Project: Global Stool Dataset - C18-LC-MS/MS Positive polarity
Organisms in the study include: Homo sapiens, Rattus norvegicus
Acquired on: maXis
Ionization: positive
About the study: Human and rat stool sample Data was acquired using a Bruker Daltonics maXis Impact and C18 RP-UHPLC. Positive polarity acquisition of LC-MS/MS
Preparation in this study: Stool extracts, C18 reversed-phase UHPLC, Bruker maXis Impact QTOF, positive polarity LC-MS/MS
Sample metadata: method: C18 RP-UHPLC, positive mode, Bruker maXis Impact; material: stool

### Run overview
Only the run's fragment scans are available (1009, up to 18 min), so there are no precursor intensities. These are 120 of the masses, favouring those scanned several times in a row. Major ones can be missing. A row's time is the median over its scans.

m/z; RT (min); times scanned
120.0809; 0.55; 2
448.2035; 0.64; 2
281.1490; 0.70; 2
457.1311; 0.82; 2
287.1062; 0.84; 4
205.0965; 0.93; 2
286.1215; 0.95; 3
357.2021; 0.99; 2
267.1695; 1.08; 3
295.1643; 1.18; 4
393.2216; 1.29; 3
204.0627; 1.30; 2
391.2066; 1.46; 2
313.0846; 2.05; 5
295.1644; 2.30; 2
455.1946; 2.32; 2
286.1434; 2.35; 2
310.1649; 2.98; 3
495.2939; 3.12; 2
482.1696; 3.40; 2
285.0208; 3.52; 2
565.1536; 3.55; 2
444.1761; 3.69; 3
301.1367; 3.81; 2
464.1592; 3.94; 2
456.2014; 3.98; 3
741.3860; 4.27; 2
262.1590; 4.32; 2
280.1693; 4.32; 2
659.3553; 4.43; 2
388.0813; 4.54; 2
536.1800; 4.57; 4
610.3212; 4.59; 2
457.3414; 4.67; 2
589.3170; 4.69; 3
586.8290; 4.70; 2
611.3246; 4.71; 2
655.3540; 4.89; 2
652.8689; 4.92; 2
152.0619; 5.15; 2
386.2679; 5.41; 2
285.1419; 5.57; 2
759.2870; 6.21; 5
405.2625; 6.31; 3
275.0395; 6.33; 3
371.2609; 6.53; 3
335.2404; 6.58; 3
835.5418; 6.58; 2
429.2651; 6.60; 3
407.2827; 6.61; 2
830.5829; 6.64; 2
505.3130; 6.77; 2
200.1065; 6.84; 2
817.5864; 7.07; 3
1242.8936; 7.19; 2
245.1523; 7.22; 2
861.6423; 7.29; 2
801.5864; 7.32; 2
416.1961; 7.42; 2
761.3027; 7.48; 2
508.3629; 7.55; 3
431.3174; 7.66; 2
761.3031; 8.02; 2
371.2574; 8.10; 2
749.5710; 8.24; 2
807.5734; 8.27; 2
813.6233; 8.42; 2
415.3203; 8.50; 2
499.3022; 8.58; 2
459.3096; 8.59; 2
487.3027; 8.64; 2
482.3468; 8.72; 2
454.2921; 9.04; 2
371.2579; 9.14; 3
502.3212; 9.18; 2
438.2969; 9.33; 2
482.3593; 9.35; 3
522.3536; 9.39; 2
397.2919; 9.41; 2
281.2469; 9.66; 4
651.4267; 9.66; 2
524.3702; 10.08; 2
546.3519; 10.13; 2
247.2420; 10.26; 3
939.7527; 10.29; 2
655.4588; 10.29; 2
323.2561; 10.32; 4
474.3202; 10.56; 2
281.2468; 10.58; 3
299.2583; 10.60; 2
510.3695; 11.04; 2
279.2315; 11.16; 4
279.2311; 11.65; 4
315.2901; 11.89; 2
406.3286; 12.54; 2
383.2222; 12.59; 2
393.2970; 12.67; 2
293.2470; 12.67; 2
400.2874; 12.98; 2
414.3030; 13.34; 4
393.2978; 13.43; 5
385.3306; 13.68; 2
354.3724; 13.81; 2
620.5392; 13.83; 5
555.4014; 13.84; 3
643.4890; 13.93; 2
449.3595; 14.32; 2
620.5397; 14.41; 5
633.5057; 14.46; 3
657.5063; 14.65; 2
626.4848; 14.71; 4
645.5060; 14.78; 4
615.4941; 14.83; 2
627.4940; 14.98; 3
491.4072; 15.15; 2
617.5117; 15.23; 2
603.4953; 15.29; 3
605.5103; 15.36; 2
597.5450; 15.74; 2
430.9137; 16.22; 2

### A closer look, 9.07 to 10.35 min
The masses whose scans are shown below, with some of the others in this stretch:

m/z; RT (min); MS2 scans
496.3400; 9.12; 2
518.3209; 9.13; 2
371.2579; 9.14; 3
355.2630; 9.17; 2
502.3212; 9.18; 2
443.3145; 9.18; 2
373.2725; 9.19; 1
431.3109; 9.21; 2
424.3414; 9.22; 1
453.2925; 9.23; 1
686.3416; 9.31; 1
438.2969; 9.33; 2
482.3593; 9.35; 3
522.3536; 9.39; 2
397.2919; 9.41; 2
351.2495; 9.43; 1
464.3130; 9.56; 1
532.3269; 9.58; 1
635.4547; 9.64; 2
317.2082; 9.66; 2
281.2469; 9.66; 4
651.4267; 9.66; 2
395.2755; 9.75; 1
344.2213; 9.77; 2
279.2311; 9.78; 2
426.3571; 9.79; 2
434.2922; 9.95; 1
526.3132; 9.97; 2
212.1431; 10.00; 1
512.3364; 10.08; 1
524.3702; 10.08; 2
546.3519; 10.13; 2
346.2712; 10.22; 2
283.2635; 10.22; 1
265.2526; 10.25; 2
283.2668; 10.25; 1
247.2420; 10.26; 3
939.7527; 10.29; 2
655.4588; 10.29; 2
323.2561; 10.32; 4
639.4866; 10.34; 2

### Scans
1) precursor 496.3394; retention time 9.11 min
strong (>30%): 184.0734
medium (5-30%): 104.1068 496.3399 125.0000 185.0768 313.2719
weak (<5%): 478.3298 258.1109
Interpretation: LPC 16:0, C24H50NO7P, [M+H]+; lysophosphatidylcholine by its class-specific fragments.
Peaks:
  104.1068 = C5H14NO+
  125.0000 = C2H6O4P+
  184.0734 = C5H15NO4P+
  313.2719 = C19H37O3+ (loss of C5H14NO4P)
  478.3298 = C24H49NO6P+ (loss of H2O)
  496.3399 = C24H51NO7P+ (precursor)

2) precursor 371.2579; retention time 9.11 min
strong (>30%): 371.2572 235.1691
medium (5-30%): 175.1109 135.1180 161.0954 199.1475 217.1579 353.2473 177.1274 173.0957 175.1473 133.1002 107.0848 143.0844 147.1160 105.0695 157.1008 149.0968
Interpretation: Likely 3-oxochola-4,6-dien-24-oate, CC(CCC(=O)O)C1CCC2C3C=CC4=CC(=O)CCC4(C)C3CCC12C (C24H34O3, [M+H]+). Confidence 0.84. Class: Steroids and steroid derivatives.
Peaks:
  105.0695 = C8H9+
  107.0848 = C8H11+
  133.1002 = C10H13+
  143.0844 = C11H11+
  147.1160 = C11H15+
  157.1008 = C12H13+
  161.0954 = C11H13O+
  173.0957 = C12H13O+ (loss of C12H22O2)
  175.1109 = C12H15O+ (loss of C12H20O2)
  175.1473 = C13H19+ (loss of C11H16O3)
  177.1274 = C12H17O+ (loss of C12H18O2)
  199.1475 = C15H19+ (loss of C9H16O3)
  217.1579 = C15H21O+ (loss of C9H14O2)
  235.1691 = C15H23O2+ (loss of C9H12O)
  353.2473 = C24H33O2+ (loss of H2O)
  371.2572 = C24H35O3+ (precursor)
Structure candidates for C24H34O3 [M+H]+, most likely first:
  84% 3-oxochola-4,6-dien-24-oate, CC(CCC(=O)O)C1CCC2C3C=CC4=CC(=O)CCC4(C)C3CCC12C
  3% C=CCC1CC2=CC(=O)CCC2(C)C2CCC3(C)C(CC(=O)O)CCC3C12
  13% none of these

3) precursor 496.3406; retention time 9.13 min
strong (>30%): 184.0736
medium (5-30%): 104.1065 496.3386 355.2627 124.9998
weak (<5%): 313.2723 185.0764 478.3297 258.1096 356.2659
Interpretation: Fragments are those of a lysophosphatidylcholine. Mass fits LPC 16:0, C24H50NO7P, as [M+H]+.
Peaks:
  104.1065 = C5H14NO+
  124.9998 = C2H6O4P+
  184.0736 = C5H15NO4P+
  313.2723 = C19H37O3+ (loss of C5H14NO4P)
  496.3386 = C24H51NO7P+ (precursor)

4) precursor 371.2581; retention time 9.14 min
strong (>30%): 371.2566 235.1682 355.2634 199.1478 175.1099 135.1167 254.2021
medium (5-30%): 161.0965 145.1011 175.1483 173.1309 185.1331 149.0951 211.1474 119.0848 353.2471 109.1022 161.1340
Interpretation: Composition C24H35O3+; not identified further. Confidence 0.99.
Peaks:
  119.0848 = C9H11+
  135.1167 = C10H15+
  145.1011 = C11H13+
  149.0951 = C10H13O+
  161.0965 = C11H13O+
  173.1309 = C13H17+ (loss of C11H18O3)
  175.1483 = C13H19+ (loss of C11H16O3)
  199.1478 = C15H19+ (loss of C9H16O3)
  211.1474 = C16H19+ (loss of C8H16O3)
  235.1682 = C15H23O2+ (loss of C9H12O)
  254.2021 = C19H26+•
  353.2471 = C24H33O2+ (loss of H2O)
  371.2566 = C24H35O3+ (precursor)

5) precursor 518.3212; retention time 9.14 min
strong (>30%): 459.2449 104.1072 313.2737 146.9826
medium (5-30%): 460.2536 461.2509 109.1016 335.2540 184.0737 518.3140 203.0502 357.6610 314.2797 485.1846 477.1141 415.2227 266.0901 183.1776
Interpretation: Elutes with scan 1, and together they fit one molecule, C24H50NO7P, as [M+H]+ there and [M+Na]+ here. A weak lead: LPC 16:0, C24H50NO7P, [M+Na]+. Confidence 0.60.
Peaks:
  104.1072 = C5H14NO+
  109.1016 = C8H13+
  313.2737 = C19H37O3+
  335.2540 = C19H36NaO3+ (loss of C5H14NO4P)
  415.2227 = C19H37NaO6P+ (loss of C5H13NO)
  459.2449 = C21H41NaO7P+ (loss of C3H9N)
  518.3140 = C24H50NNaO7P+ (precursor)

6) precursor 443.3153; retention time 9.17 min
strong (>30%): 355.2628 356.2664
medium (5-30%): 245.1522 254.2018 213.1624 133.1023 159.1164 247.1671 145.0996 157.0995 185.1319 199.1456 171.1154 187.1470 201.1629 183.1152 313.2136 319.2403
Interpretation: Likely CC(CCC(=O)OCC=CCO)C1CCC2C3C(O)CC4CC(O)CCC4(C)C3CC(O)C12C or a close isomer (C28H46O6, [M+H-2H2O]+). Confidence 0.77. Class: Steroids and steroid derivatives.
Peaks:
  159.1164 = C12H15+
  171.1154 = C13H15+
  183.1152 = C14H15+
  185.1319 = C14H17+
  187.1470 = C14H19+
  201.1629 = C15H21+
  213.1624 = C16H21+
  245.1522 = C16H21O2+ (loss of C12H22O2)
  247.1671 = C16H23O2+ (loss of C12H20O2)
  254.2018 = C19H26+•
  313.2136 = C21H29O2+ (loss of C7H14O2)
  355.2628 = C24H35O2+ (loss of C4H8O2)
Structure candidates for C28H46O6 [M+H-2H2O]+, most likely first:
  43% CC(CCC(=O)OCC=CCO)C1CCC2C3C(O)CC4CC(O)CCC4(C)C3CC(O)C12C
  5% CCCC(=O)OC1CCC2(C)C(C1)CC(O)C1C2CC(O)C2(C)C(C(C)CCC(=O)O)CCC12 (in silico)
  52% none of these

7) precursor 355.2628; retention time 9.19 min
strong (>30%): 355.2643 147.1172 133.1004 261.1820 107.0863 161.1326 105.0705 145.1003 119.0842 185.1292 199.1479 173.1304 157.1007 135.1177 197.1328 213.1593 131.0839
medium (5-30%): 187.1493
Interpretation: Composition C24H35O2+; not identified further. Confidence 0.98.
Peaks:
  105.0705 = C8H9+
  119.0842 = C9H11+
  133.1004 = C10H13+
  145.1003 = C11H13+
  147.1172 = C11H15+
  157.1007 = C12H13+ (loss of C12H22O2)
  161.1326 = C12H17+ (loss of C12H18O2)
  197.1328 = C15H17+ (loss of C9H18O2)
  199.1479 = C15H19+ (loss of C9H16O2)
  355.2643 = C24H35O2+ (precursor)

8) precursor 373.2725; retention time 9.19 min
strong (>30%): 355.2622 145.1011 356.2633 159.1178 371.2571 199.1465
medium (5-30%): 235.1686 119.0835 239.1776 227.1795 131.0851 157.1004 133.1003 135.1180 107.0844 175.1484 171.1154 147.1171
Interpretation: Likely cholic acid, CC(CCC(=O)O)C1CCC2C3C(O)CC4CC(O)CCC4(C)C3CC(O)C12C or a close isomer (C24H40O5, [M+H-2H2O]+). Confidence 0.83. Class: Steroids and steroid derivatives.
Peaks:
  107.0844 = C8H11+
  131.0851 = C10H11+
  133.1003 = C10H13+
  145.1011 = C11H13+
  147.1171 = C11H15+
  157.1004 = C12H13+
  171.1154 = C13H15+
  175.1484 = C13H19+ (loss of C11H18O3)
  199.1465 = C15H19+ (loss of C9H18O3)
  227.1795 = C17H23+ (loss of C7H14O3)
  235.1686 = C15H23O2+ (loss of C9H14O)
  239.1776 = C18H23+ (loss of C6H14O3)
  355.2622 = C24H35O2+ (loss of H2O)
Structure candidates for C24H40O5 [M+H-2H2O]+, most likely first:
  30% cholic acid, CC(CCC(=O)O)C1CCC2C3C(O)CC4CC(O)CCC4(C)C3CC(O)C12C
  6% CC(CCC(=O)O)C1CCC2C3C(O)CC4CC(O)CCC4(C)C3C(O)CC12C
  4% Cygnocholic acid, CC(CCC(=O)O)C1CC(O)C2C3C(O)CC4CC(O)CCC4(C)C3CCC12C
  4% 1beta,3alpha,7alpha-Trihydroxy-5beta-cholan-24-oic Acid, CC(CCC(=O)O)C1CCC2C3C(O)CC4CC(O)CC(O)C4(C)C3CCC12C
  56% none of these

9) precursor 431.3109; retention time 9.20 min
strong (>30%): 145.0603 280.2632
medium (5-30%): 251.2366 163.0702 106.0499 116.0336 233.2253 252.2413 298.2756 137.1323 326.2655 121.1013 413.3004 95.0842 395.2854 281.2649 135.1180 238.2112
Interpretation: [M+H]+ of C22H42N2O6; a weak lead is N-3-hydroxy-13-methyl-hexadecanoyl glycyl-serine, CC(C)CCCCCCCCCCCC(O)CC(=O)NCC(=O)NC(CO)C(=O)O or something close to it. Confidence 0.63. Class: Carboxylic acids and derivatives.
Peaks:
  106.0499 = C3H8NO3+
  116.0336 = C4H6NO3+
  121.1013 = C9H13+
  137.1323 = C10H17+
  145.0603 = C5H9N2O3+
  163.0702 = C5H11N2O4+
  233.2253 = C17H29+ (loss of C5H14N2O6)
  251.2366 = C17H31O+ (loss of C5H12N2O5)
  280.2632 = C18H34NO+ (loss of C4H9NO5)
  413.3004 = C22H41N2O5+ (loss of H2O)

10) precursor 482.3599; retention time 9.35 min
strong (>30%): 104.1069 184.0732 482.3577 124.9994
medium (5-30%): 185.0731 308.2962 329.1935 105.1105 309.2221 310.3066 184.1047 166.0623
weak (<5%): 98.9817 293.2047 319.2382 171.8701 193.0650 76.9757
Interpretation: Probably LPC O-16:0, C24H52NO6P, as [M+H]+. Confidence 0.84.
Peaks:
  104.1069 = C5H14NO+
  124.9994 = C2H6O4P+
  166.0623 = C5H13NO3P+
  184.0732 = C5H15NO4P+
  319.2382 = C17H36O3P+ (loss of C7H17NO3)
  482.3577 = C24H53NO6P+ (precursor)

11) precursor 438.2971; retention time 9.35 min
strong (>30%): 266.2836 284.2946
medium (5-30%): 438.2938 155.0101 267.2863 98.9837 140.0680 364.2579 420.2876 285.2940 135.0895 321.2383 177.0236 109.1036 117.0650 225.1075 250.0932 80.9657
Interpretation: A weak lead: LPE O-16:1, C21H44NO6P, [M+H]+. Confidence 0.59.
Peaks:
  98.9837 = H4O4P+
  155.0101 = C3H8O5P+
  266.2836 = C18H36N+ (loss of C3H9O6P)
  284.2946 = C18H38NO+ (loss of C3H7O5P)
  364.2579 = C18H39NO4P+ (loss of C3H6O2)
  420.2876 = C21H43NO5P+ (loss of H2O)
  438.2938 = C21H45NO6P+ (precursor)

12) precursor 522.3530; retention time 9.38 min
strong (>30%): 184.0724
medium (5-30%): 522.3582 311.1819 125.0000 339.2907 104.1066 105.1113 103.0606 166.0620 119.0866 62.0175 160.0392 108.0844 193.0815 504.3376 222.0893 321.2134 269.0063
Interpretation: LPC 18:1, C26H52NO7P, [M+H]+; lysophosphatidylcholine by its class-specific fragments.
Peaks:
  104.1066 = C5H14NO+
  125.0000 = C2H6O4P+
  160.0392 = C9H6NO2+
  166.0620 = C5H13NO3P+
  184.0724 = C5H15NO4P+
  522.3582 = C26H53NO7P+ (precursor)

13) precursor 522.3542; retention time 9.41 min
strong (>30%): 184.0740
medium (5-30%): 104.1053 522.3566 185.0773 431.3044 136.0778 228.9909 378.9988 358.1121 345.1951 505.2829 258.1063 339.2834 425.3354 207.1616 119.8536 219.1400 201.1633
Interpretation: Fragments are those of a lysophosphatidylcholine. Mass fits LPC 18:1, C26H52NO7P, as [M+H]+.
Peaks:
  201.1633 = C15H21+
  425.3354 = C22H50O5P+ (loss of C4H3NO2)
  522.3566 = C26H53NO7P+ (precursor)

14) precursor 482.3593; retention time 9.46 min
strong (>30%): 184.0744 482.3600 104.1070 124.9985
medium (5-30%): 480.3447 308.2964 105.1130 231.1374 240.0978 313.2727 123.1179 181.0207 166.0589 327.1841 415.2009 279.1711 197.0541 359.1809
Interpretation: Composition C24H53NO6P+; not identified further. This scan alone may not settle the call.

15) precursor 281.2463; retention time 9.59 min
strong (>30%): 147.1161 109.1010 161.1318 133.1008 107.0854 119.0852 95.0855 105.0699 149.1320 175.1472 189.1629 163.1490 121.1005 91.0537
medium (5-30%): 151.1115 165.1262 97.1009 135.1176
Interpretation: Composition C18H33O2+; not identified further. This ion alone may not settle the call. Confidence 0.97.
Peaks:
  91.0537 = C7H7+
  95.0855 = C7H11+ (loss of C11H22O2)
  97.1009 = C7H13+ (loss of C11H20O2)
  105.0699 = C8H9+
  107.0854 = C8H11+ (loss of C10H22O2)
  109.1010 = C8H13+ (loss of C10H20O2)
  119.0852 = C9H11+
  121.1005 = C9H13+ (loss of C9H20O2)
  133.1008 = C10H13+
  147.1161 = C11H15+
  149.1320 = C11H17+ (loss of C7H16O2)
  151.1115 = C10H15O+ (loss of C8H18O)
  165.1262 = C11H17O+ (loss of C7H16O)

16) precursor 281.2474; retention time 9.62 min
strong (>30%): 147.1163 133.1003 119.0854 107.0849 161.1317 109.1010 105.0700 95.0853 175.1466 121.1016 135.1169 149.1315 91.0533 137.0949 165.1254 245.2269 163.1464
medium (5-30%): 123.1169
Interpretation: Composition C18H33O2+; not identified further. Confidence 1.00.
Peaks:
  91.0533 = C7H7+
  95.0853 = C7H11+ (loss of C11H22O2)
  105.0700 = C8H9+
  107.0849 = C8H11+ (loss of C10H22O2)
  109.1010 = C8H13+ (loss of C10H20O2)
  119.0854 = C9H11+
  121.1016 = C9H13+ (loss of C9H20O2)
  123.1169 = C9H15+ (loss of C9H18O2)
  133.1003 = C10H13+
  135.1169 = C10H15+ (loss of C8H18O2)
  137.0949 = C9H13O+ (loss of C9H20O)
  147.1163 = C11H15+
  149.1315 = C11H17+ (loss of C7H16O2)
  245.2269 = C18H29+ (loss of 2 H2O)

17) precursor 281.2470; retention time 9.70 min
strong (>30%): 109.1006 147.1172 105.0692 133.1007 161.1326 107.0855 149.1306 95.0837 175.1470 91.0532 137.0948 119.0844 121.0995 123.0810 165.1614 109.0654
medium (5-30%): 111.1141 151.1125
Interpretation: Likely formula C18H32O2 ([M+H]+, ion C18H33O2+). Confidence 0.78.
Peaks:
  91.0532 = C7H7+
  105.0692 = C8H9+
  107.0855 = C8H11+ (loss of C10H22O2)
  109.0654 = C7H9O+ (loss of C11H24O)
  109.1006 = C8H13+ (loss of C10H20O2)
  119.0844 = C9H11+
  123.0810 = C8H11O+ (loss of C10H22O)
  133.1007 = C10H13+
  137.0948 = C9H13O+ (loss of C9H20O)
  147.1172 = C11H15+

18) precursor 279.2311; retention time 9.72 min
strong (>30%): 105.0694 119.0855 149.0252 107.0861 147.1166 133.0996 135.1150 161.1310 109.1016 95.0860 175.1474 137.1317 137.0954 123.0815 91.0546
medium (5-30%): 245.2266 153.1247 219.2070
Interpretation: Composition C18H31O2+; not identified further. Confidence 0.98.
Peaks:
  91.0546 = C7H7+ (loss of C11H24O2)
  95.0860 = C7H11+ (loss of C11H20O2)
  105.0694 = C8H9+ (loss of C10H22O2)
  107.0861 = C8H11+ (loss of C10H20O2)
  109.1016 = C8H13+ (loss of C10H18O2)
  119.0855 = C9H11+ (loss of C9H20O2)
  137.0954 = C9H13O+ (loss of C9H18O)
  137.1317 = C10H17+ (loss of C8H14O2)
  147.1166 = C11H15+ (loss of C7H16O2)
  161.1310 = C12H17+ (loss of C6H14O2)
  175.1474 = C13H19+ (loss of C5H12O2)

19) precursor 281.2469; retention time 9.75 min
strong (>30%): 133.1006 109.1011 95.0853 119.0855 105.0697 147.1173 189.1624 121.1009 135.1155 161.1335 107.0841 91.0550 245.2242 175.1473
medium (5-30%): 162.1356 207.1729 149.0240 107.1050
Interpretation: Likely formula C18H32O2 ([M+H]+, ion C18H33O2+). Confidence 0.79.
Peaks:
  91.0550 = C7H7+
  95.0853 = C7H11+ (loss of C11H22O2)
  105.0697 = C8H9+
  109.1011 = C8H13+ (loss of C10H20O2)
  119.0855 = C9H11+
  121.1009 = C9H13+ (loss of C9H20O2)
  133.1006 = C10H13+
  135.1155 = C10H15+ (loss of C8H18O2)
  147.1173 = C11H15+
  207.1729 = C14H23O+ (loss of C4H10O)
  245.2242 = C18H29+ (loss of 2 H2O)

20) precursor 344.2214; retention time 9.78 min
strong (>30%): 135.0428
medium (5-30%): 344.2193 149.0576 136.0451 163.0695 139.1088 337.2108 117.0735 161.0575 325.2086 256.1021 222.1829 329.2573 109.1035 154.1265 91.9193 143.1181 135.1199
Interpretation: Composition C21H30NO3+; not identified further.

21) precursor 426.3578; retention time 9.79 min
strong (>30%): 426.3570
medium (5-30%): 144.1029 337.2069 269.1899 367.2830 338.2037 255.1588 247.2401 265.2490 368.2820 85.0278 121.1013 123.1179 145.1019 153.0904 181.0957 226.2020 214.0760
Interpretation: Composition C25H48NO4+; not identified further. This scan alone may not settle the call.

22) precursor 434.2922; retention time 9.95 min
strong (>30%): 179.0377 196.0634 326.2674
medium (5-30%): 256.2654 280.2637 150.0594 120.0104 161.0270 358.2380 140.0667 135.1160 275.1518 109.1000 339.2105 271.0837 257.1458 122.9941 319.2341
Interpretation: Best ion formula, uncertain: C22H44NO5S+.

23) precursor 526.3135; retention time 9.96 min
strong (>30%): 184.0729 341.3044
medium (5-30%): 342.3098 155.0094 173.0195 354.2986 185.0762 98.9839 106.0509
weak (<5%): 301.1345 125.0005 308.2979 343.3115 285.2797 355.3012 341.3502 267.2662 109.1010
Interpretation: A weak lead: LPS 18:0, C24H48NO9P, [M+H]+. Confidence 0.56.
Peaks:
  98.9839 = H4O4P+
  155.0094 = C3H8O5P+
  173.0195 = C3H10O6P+
  184.0729 = C5H15NO4P+
  341.3044 = C21H41O3+ (loss of C3H8NO6P)
  354.2986 = C21H40NO3+ (loss of C3H9O6P)

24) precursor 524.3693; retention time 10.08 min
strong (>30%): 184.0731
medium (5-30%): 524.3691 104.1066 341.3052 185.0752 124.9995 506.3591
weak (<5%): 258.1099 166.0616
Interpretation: Fragments are those of a lysophosphatidylcholine. Mass fits LPC 18:0, C26H54NO7P, as [M+H]+.
Peaks:
  104.1066 = C5H14NO+
  124.9995 = C2H6O4P+
  184.0731 = C5H15NO4P+
  341.3052 = C21H41O3+ (loss of C5H14NO4P)
  506.3591 = C26H53NO6P+ (loss of H2O)
  524.3691 = C26H55NO7P+ (precursor)

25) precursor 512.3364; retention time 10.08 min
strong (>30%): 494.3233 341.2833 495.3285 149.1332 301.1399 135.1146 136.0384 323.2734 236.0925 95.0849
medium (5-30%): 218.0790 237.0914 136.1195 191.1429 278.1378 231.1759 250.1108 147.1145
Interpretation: Best ion formula, uncertain: C31H46NO5+.

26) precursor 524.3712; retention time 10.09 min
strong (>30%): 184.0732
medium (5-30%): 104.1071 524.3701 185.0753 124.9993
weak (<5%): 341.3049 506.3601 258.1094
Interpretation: [M+H]+ of LPC 18:0, C26H54NO7P (rule-based lipid annotation).
Peaks:
  104.1071 = C5H14NO+
  124.9993 = C2H6O4P+
  184.0732 = C5H15NO4P+
  341.3049 = C21H41O3+ (loss of C5H14NO4P)
  506.3601 = C26H53NO6P+ (loss of H2O)
  524.3701 = C26H55NO7P+ (precursor)

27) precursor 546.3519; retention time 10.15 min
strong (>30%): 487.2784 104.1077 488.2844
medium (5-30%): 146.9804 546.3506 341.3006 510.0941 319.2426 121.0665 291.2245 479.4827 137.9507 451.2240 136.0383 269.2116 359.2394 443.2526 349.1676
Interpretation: Elutes with scan 24, and together they fit one molecule, C26H54NO7P, as [M+H]+ there and [M+Na]+ here. A weak lead: LPC 18:0, C26H54NO7P, [M+Na]+. Confidence 0.70.
Peaks:
  136.0383 = C7H6NO2+
  146.9804 = C2H5NaO4P+
  269.2116 = C16H29O3+
  443.2526 = C21H41NaO6P+ (loss of C5H13NO)
  487.2784 = C23H45NaO7P+ (loss of C3H9N)
  546.3506 = C26H54NNaO7P+ (precursor)

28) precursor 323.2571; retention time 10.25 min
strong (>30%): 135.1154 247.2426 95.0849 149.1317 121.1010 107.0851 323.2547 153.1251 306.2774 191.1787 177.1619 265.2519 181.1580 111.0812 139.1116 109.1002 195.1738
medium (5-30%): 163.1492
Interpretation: Best ion formula, uncertain: C18H36NaO3+. Confidence 0.75.
Peaks:
  95.0849 = C7H11+
  107.0851 = C8H11+
  109.1002 = C8H13+
  121.1010 = C9H13+
  135.1154 = C10H15+
  139.1116 = C9H15O+
  149.1317 = C11H17+
  153.1251 = C8H18NaO+ (loss of C10H18O2)
  181.1580 = C12H21O+
  195.1738 = C13H23O+
  247.2426 = C18H31+
  265.2519 = C18H33O+
  323.2547 = C18H36NaO3+ (precursor)
Structure candidates for C18H36O3 [M+Na]+, most likely first:
  24% 18-hydroxyoctadecanoic acid, O=C(O)CCCCCCCCCCCCCCCCCO
  11% 10(S)-Hydroxyoctadecanoic acid, CCCCCCCCC(O)CCCCCCCCC(=O)O
  4% 9-hydroxy-octadecanoate, CCCCCCCCCC(O)CCCCCCCC(=O)O
  4% 11-Hydroxystearic acid, CCCCCCCC(O)CCCCCCCCCC(=O)O
  57% none of these

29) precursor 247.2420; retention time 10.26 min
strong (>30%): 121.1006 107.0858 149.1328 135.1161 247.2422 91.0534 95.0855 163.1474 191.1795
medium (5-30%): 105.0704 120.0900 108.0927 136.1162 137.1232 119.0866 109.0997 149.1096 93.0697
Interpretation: Composition C18H31+; not identified further. Confidence 1.00.
Peaks:
  91.0534 = C7H7+ (loss of C11H24)
  93.0697 = C7H9+ (loss of C11H22)
  95.0855 = C7H11+ (loss of C11H20)
  105.0704 = C8H9+ (loss of C10H22)
  107.0858 = C8H11+ (loss of C10H20)
  121.1006 = C9H13+ (loss of C9H18)
  135.1161 = C10H15+ (loss of C8H16)
  149.1328 = C11H17+ (loss of C7H14)
  163.1474 = C12H19+ (loss of C6H12)
  191.1795 = C14H23+ (loss of C4H8)
  247.2422 = C18H31+ (precursor)

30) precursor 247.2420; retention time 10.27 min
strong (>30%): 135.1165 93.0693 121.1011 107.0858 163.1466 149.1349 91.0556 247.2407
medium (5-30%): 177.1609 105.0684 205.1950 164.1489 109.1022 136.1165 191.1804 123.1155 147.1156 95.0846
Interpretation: Composition C18H31+; not identified further. Confidence 1.00.
Peaks:
  93.0693 = C7H9+ (loss of C11H22)
  95.0846 = C7H11+ (loss of C11H20)
  107.0858 = C8H11+ (loss of C10H20)
  121.1011 = C9H13+ (loss of C9H18)
  123.1155 = C9H15+ (loss of C9H16)
  135.1165 = C10H15+ (loss of C8H16)
  147.1156 = C11H15+ (loss of C7H16)
  163.1466 = C12H19+ (loss of C6H12)
  205.1950 = C15H25+ (loss of C3H6)
  247.2407 = C18H31+ (precursor)

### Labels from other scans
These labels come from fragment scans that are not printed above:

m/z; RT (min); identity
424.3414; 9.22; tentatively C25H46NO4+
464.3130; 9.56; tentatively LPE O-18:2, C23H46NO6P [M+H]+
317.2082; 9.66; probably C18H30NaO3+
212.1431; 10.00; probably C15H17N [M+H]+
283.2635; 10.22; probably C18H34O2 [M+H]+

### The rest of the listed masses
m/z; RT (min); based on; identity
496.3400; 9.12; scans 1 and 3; LPC 16:0, C24H50NO7P [M+H]+
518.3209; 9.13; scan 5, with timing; probably [M+Na]+ of the molecule that gives 496.3400 (LPC 16:0)
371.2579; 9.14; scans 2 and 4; likely 3-oxochola-4,6-dien-24-oate, C24H34O3 [M+H]+
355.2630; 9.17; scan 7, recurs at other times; C24H35O2+ (perhaps background, or a peak's tail)
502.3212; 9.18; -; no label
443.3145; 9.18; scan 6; likely CC(CCC(=O)OCC=CCO)C1CCC2C3C(O)CC4CC(O)CCC4(C)C3CC(O)C12C or an isomer, C28H46O6 [M+H-2H2O]+
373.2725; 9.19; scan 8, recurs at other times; likely cholic acid or an isomer, C24H40O5 [M+H-2H2O]+ (perhaps background, or a peak's tail)
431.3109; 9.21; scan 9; tentatively N-3-hydroxy-13-methyl-hexadecanoyl glycyl-serine or an isomer, C22H42N2O6 [M+H]+
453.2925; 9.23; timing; probably [M+Na]+ of the molecule that gives 431.3109 (C22H42N2O6)
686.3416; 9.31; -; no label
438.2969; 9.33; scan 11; tentatively LPE O-16:1, C21H44NO6P [M+H]+
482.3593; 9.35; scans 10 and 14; likely LPC O-16:0, C24H52NO6P [M+H]+
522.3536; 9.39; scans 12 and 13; LPC 18:1, C26H52NO7P [M+H]+
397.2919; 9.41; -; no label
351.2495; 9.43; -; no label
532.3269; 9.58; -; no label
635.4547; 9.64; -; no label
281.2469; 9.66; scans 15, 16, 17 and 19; probably C18H32O2 [M+H]+
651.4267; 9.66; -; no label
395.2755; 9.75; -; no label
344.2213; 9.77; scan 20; probably C21H30NO3+
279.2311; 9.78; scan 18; C18H31O2+
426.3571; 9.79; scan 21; probably C25H48NO4+
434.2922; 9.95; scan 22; tentatively C22H44NO5S+
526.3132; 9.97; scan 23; tentatively LPS 18:0, C24H48NO9P [M+H]+
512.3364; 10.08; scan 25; tentatively C31H46NO5+
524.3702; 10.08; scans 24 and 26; LPC 18:0, C26H54NO7P [M+H]+
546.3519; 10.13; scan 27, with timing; probably [M+Na]+ of the molecule that gives 524.3702 (LPC 18:0)
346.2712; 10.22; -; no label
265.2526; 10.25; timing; probably [M+H-H2O]+ of the molecule that gives 283.2635 (C18H34O2)
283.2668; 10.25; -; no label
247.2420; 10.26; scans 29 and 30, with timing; probably [M+H-2H2O]+ of the molecule that gives 283.2635 (C18H34O2)
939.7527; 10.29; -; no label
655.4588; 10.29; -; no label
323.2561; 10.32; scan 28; tentatively C18H36NaO3+
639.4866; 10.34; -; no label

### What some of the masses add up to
- At 9.12 min, 2 masses probably come from one molecule, LPC 16:0 (C24H50NO7P): 496.3400 [M+H]+ and 518.3209 [M+Na]+.
- At 9.21 min, 2 masses probably come from one molecule, tentatively N-3-hydroxy-13-methyl-hexadecanoyl glycyl-serine or an isomer (C22H42N2O6): 431.3109 [M+H]+ and 453.2925 [M+Na]+.
- At 10.08 min, 2 masses probably come from one molecule, LPC 18:0 (C26H54NO7P): 524.3702 [M+H]+ and 546.3519 [M+Na]+.
- At 10.22 min, 3 masses probably come from one molecule, C18H34O2: 283.2635 [M+H]+, 265.2526 [M+H-H2O]+ and 247.2420 [M+H-2H2O]+.